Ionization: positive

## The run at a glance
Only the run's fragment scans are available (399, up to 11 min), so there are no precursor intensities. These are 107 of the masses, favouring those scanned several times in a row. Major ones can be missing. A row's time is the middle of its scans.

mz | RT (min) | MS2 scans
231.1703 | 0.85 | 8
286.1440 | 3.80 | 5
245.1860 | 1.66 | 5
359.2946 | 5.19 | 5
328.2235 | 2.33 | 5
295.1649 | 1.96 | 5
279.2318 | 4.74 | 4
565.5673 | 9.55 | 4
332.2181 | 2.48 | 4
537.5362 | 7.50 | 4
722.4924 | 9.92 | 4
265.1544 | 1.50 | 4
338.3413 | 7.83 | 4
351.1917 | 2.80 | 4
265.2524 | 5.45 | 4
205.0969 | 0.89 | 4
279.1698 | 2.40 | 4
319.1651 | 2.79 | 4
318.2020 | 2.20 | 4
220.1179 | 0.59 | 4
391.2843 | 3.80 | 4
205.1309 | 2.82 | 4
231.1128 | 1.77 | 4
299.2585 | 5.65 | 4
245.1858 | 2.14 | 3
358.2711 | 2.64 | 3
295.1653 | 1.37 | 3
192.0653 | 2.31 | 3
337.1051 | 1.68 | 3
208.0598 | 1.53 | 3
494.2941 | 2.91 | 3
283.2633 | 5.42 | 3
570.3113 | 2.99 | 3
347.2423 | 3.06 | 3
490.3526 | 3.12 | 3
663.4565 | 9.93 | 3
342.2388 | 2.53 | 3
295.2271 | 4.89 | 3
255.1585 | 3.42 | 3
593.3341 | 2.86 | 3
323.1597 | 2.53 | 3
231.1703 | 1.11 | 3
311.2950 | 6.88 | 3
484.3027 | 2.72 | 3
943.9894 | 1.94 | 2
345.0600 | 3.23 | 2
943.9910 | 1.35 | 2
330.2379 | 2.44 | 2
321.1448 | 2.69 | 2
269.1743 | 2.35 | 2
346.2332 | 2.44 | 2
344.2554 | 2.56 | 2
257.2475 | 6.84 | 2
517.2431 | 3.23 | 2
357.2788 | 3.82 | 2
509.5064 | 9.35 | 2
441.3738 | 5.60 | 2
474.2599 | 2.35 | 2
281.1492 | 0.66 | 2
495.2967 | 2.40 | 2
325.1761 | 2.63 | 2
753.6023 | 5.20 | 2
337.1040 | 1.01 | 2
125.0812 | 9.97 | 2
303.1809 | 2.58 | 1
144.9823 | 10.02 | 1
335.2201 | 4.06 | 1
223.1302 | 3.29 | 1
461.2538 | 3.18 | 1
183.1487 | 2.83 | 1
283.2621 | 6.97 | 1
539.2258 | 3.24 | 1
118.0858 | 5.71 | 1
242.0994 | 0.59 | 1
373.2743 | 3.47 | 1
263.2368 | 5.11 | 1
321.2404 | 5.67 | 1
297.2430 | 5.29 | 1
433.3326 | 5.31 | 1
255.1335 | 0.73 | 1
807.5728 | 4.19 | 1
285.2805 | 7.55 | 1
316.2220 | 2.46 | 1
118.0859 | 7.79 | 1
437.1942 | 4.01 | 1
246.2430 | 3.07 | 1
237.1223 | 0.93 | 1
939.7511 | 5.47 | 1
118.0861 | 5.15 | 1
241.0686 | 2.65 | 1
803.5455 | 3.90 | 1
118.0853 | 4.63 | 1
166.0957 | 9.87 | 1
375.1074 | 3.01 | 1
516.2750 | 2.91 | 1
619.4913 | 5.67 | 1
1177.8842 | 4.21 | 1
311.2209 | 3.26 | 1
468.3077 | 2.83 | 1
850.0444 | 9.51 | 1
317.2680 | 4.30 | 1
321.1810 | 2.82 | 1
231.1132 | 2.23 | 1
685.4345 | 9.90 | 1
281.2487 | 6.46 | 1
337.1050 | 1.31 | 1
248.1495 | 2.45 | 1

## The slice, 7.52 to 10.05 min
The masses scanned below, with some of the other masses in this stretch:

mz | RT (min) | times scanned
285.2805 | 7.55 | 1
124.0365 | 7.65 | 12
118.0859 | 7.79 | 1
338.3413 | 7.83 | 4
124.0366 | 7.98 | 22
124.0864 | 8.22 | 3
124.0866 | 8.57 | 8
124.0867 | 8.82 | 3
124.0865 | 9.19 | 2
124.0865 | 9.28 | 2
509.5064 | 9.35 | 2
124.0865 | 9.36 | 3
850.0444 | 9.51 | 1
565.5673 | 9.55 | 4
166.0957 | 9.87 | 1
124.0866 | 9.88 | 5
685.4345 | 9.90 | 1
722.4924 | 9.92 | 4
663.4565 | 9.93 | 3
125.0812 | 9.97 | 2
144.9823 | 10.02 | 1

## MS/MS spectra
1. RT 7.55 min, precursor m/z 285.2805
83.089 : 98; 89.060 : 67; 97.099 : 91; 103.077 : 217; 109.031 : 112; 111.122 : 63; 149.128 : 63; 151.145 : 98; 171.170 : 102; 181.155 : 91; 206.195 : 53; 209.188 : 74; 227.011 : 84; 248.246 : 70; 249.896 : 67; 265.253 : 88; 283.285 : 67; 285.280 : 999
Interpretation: Composition C18H37O2+; not identified further. A better scan would help confirm this.

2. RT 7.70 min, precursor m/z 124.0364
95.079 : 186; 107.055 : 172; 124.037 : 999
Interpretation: Tentative composition C4H7NNaO2+. A better scan would help confirm this.

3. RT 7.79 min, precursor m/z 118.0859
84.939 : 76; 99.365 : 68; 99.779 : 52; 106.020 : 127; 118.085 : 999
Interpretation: Tentative composition C5H12NO2+. A better scan would help confirm this.

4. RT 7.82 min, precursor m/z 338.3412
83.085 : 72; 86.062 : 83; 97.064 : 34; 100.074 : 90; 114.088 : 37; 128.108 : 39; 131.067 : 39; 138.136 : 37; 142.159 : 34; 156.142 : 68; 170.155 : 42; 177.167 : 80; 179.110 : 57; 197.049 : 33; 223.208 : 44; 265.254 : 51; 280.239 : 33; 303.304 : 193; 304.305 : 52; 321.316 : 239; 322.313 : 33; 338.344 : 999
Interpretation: Probably FA 22:1 amide, C22H43NO, as [M+H]+.

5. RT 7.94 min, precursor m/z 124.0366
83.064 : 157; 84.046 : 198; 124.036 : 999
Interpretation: Tentative composition C4H7NNaO2+. A better scan would help confirm this.

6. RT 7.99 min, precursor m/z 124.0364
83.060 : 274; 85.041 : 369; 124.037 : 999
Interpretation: Tentative composition C4H7NNaO2+. A better scan would help confirm this.

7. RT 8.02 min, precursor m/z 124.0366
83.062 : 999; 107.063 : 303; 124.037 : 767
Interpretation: Tentative composition C4H7NNaO2+. A better scan would help confirm this.

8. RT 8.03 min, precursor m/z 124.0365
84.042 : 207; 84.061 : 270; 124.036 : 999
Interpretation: Tentative composition C4H7NNaO2+. A better scan would help confirm this.

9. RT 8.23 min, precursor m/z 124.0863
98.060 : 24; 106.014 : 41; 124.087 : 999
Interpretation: Composition C6H10N3+; not identified further. A better scan would help confirm this.

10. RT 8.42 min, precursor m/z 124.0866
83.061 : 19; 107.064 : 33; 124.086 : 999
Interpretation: Composition C6H10N3+; not identified further. A better scan would help confirm this.

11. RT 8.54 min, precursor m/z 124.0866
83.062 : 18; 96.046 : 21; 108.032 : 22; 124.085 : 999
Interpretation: Composition C6H10N3+; not identified further. A better scan would help confirm this.

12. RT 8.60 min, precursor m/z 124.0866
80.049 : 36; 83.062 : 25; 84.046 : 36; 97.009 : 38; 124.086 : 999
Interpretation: Tentative composition C6H10N3+.

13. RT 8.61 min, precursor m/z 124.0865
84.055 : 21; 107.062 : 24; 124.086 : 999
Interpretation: Composition C6H10N3+; not identified further. A better scan would help confirm this.

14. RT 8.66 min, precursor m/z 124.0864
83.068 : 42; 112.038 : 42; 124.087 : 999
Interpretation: Composition C6H10N3+; not identified further. A better scan would help confirm this.

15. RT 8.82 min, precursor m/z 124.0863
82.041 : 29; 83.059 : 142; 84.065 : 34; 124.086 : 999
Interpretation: Composition C6H10N3+; not identified further. A better scan would help confirm this.

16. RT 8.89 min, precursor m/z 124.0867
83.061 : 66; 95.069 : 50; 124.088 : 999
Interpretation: Composition C6H10N3+; not identified further. A better scan would help confirm this.
Fragment ions:
83.061 C4H7N2+
124.088 C6H10N3+ precursor

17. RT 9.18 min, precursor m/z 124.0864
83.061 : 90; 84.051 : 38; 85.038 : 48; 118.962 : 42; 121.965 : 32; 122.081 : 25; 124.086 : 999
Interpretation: Composition C6H10N3+; not identified further. A better scan would help confirm this.

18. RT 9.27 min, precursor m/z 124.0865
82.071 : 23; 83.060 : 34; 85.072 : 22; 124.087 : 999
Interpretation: Tentative composition C6H10N3+.

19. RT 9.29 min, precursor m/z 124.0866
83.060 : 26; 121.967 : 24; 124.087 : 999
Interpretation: Composition C6H10N3+; not identified further. A better scan would help confirm this.
Fragment ions:
83.060 C4H7N2+
124.087 C6H10N3+ precursor

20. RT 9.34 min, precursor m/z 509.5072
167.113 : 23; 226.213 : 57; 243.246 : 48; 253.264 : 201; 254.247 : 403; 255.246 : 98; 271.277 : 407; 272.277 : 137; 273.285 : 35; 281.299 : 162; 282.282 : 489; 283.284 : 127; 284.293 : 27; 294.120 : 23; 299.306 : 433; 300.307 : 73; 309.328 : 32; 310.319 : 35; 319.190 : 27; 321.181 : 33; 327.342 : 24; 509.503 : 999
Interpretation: Tentative composition C32H65N2O2+. A better scan would help confirm this.

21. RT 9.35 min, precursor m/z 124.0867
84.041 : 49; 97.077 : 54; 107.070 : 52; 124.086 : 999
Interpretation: Ion C6H10N3+, likely [M+H]+ of C6H9N3; structure open.

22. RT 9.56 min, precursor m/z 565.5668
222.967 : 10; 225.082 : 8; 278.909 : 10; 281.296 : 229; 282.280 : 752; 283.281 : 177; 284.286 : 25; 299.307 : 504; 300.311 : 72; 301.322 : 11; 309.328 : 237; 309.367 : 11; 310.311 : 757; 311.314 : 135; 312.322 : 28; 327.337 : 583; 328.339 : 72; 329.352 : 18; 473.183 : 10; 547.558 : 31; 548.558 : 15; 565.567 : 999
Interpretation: Likely N-[2-(hexadecanoylamino)ethyl]octadecanamide, CCCCCCCCCCCCCCCCCC(=O)NCCNC(=O)CCCCCCCCCCCCCCC or a close isomer (C36H72N2O2, [M+H]+). Likely class: Fatty Acyls.
Fragment ions:
281.296 C18H37N2+
282.280 C18H36NO+
299.307 C18H39N2O+
309.328 C20H41N2+
310.311 C20H40NO+
327.337 C20H43N2O+
547.558 C36H71N2O+
565.567 C36H73N2O2+ precursor

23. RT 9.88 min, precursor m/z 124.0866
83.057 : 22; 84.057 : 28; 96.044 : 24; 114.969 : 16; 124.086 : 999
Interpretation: Composition C6H10N3+; not identified further. A better scan would help confirm this.

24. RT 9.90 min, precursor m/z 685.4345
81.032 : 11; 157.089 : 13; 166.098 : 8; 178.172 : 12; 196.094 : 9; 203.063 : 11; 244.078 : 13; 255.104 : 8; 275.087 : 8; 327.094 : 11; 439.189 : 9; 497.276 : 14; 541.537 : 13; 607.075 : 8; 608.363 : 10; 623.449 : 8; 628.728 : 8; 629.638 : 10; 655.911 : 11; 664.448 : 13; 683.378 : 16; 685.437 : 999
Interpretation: Composition C42H63NaO4P+; not identified further. This ion alone may not settle the call.

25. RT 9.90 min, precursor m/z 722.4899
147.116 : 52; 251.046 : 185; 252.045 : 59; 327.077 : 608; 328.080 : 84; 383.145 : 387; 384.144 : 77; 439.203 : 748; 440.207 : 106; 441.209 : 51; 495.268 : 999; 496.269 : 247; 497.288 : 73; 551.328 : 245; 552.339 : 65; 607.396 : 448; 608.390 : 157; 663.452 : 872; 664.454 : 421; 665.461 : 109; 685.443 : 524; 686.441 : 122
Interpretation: Tentative composition C44H69NO5P+.
Fragment ions:
147.116 C11H15+
251.046 C12H12O4P+
327.077 C18H16O4P+
439.203 C26H32O4P+
495.268 C30H40O4P+
551.328 C34H48O4P+
663.452 C42H64O4P+
665.461 C41H64NO4P+•
686.441 C44H63O4P+•

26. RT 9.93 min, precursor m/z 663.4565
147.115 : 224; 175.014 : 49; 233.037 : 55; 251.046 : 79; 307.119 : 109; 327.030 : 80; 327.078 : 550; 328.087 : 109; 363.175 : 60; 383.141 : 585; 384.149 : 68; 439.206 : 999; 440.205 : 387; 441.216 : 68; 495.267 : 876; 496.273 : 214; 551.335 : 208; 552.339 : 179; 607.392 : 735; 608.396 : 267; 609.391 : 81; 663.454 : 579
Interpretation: Likely Tris(2,4-di-tert-butylphenyl)phosphate, CC(C)(C)c1ccc(OP(=O)(Oc2ccc(C(C)(C)C)cc2C(C)(C)C)Oc2ccc(C(C)(C)C)cc2C(C)(C)C)c(C(C)(C)C)c1 (C42H63O4P, [M+H]+). Likely class: Organic phosphoric acids and derivatives.
Fragment ions:
251.046 C12H12O4P+
363.175 C27H23O+
383.141 C22H24O4P+
441.216 C26H34O4P+
495.267 C30H40O4P+
552.339 C34H49O4P+•
607.392 C38H56O4P+
663.454 C42H64O4P+ precursor
Possible structures for C42H63O4P [M+H]+ (probability):
Tris(2,4-di-tert-butylphenyl)phosphate, CC(C)(C)c1ccc(OP(=O)(Oc2ccc(C(C)(C)C)cc2C(C)(C)C)Oc2ccc(C(C)(C)C)cc2C(C)(C)C)c(C(C)(C)C)c1 (80%)
not listed (20%)

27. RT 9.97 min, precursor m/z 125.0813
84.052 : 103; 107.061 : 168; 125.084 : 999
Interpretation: Tentative composition C5H9N4+. A better scan would help confirm this.

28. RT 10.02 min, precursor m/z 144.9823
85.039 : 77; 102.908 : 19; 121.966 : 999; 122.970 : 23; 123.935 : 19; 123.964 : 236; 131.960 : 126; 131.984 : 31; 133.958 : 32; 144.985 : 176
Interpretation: Reads as inorganic or metal-containing ion.

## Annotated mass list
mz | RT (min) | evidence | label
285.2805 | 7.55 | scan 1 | probably C18H37O2+
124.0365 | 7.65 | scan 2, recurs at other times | tentatively C4H7NNaO2+ (perhaps background, or a peak's tail)
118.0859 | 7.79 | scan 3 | tentatively C5H12NO2+
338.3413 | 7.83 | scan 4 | likely FA 22:1 amide, C22H43NO [M+H]+, usually a lab contaminant
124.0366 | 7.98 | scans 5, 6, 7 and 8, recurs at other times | tentatively C4H7NNaO2+ (perhaps background, or a peak's tail)
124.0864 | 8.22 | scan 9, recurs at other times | probably C6H10N3+ (perhaps background, or a peak's tail)
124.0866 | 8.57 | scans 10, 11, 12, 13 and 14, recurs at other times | probably C6H10N3+ (perhaps background, or a peak's tail)
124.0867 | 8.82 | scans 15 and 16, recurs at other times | probably C6H10N3+ (perhaps background, or a peak's tail)
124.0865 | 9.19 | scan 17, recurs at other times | probably C6H10N3+ (perhaps background, or a peak's tail)
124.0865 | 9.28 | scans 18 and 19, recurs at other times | tentatively C6H10N3+ (perhaps background, or a peak's tail)
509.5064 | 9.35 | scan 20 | tentatively C32H65N2O2+
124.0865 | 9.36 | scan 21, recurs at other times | probably C6H9N3 [M+H]+ (perhaps background, or a peak's tail)
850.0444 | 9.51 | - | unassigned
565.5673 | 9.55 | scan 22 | likely N-[2-(hexadecanoylamino)ethyl]octadecanamide or an isomer, C36H72N2O2 [M+H]+, usually a lab contaminant
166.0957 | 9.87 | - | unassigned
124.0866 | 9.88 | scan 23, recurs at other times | probably C6H10N3+ (perhaps background, or a peak's tail)
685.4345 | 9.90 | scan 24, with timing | probably [M+Na]+ of the molecule that gives 663.4565 (likely Tris(2,4-di-tert-butylphenyl)phosphate), usually a lab contaminant
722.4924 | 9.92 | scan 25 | tentatively C44H69NO5P+
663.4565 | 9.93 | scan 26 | likely Tris(2,4-di-tert-butylphenyl)phosphate, C42H63O4P [M+H]+, usually a lab contaminant
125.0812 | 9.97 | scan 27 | tentatively C5H9N4+
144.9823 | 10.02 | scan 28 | probably an inorganic or metal-containing ion

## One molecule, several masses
- At 9.93 min, 2 masses probably come from one molecule, likely Tris(2,4-di-tert-butylphenyl)phosphate (C42H63O4P), usually a lab contaminant: 663.4565 [M+H]+ and 685.4345 [M+Na]+.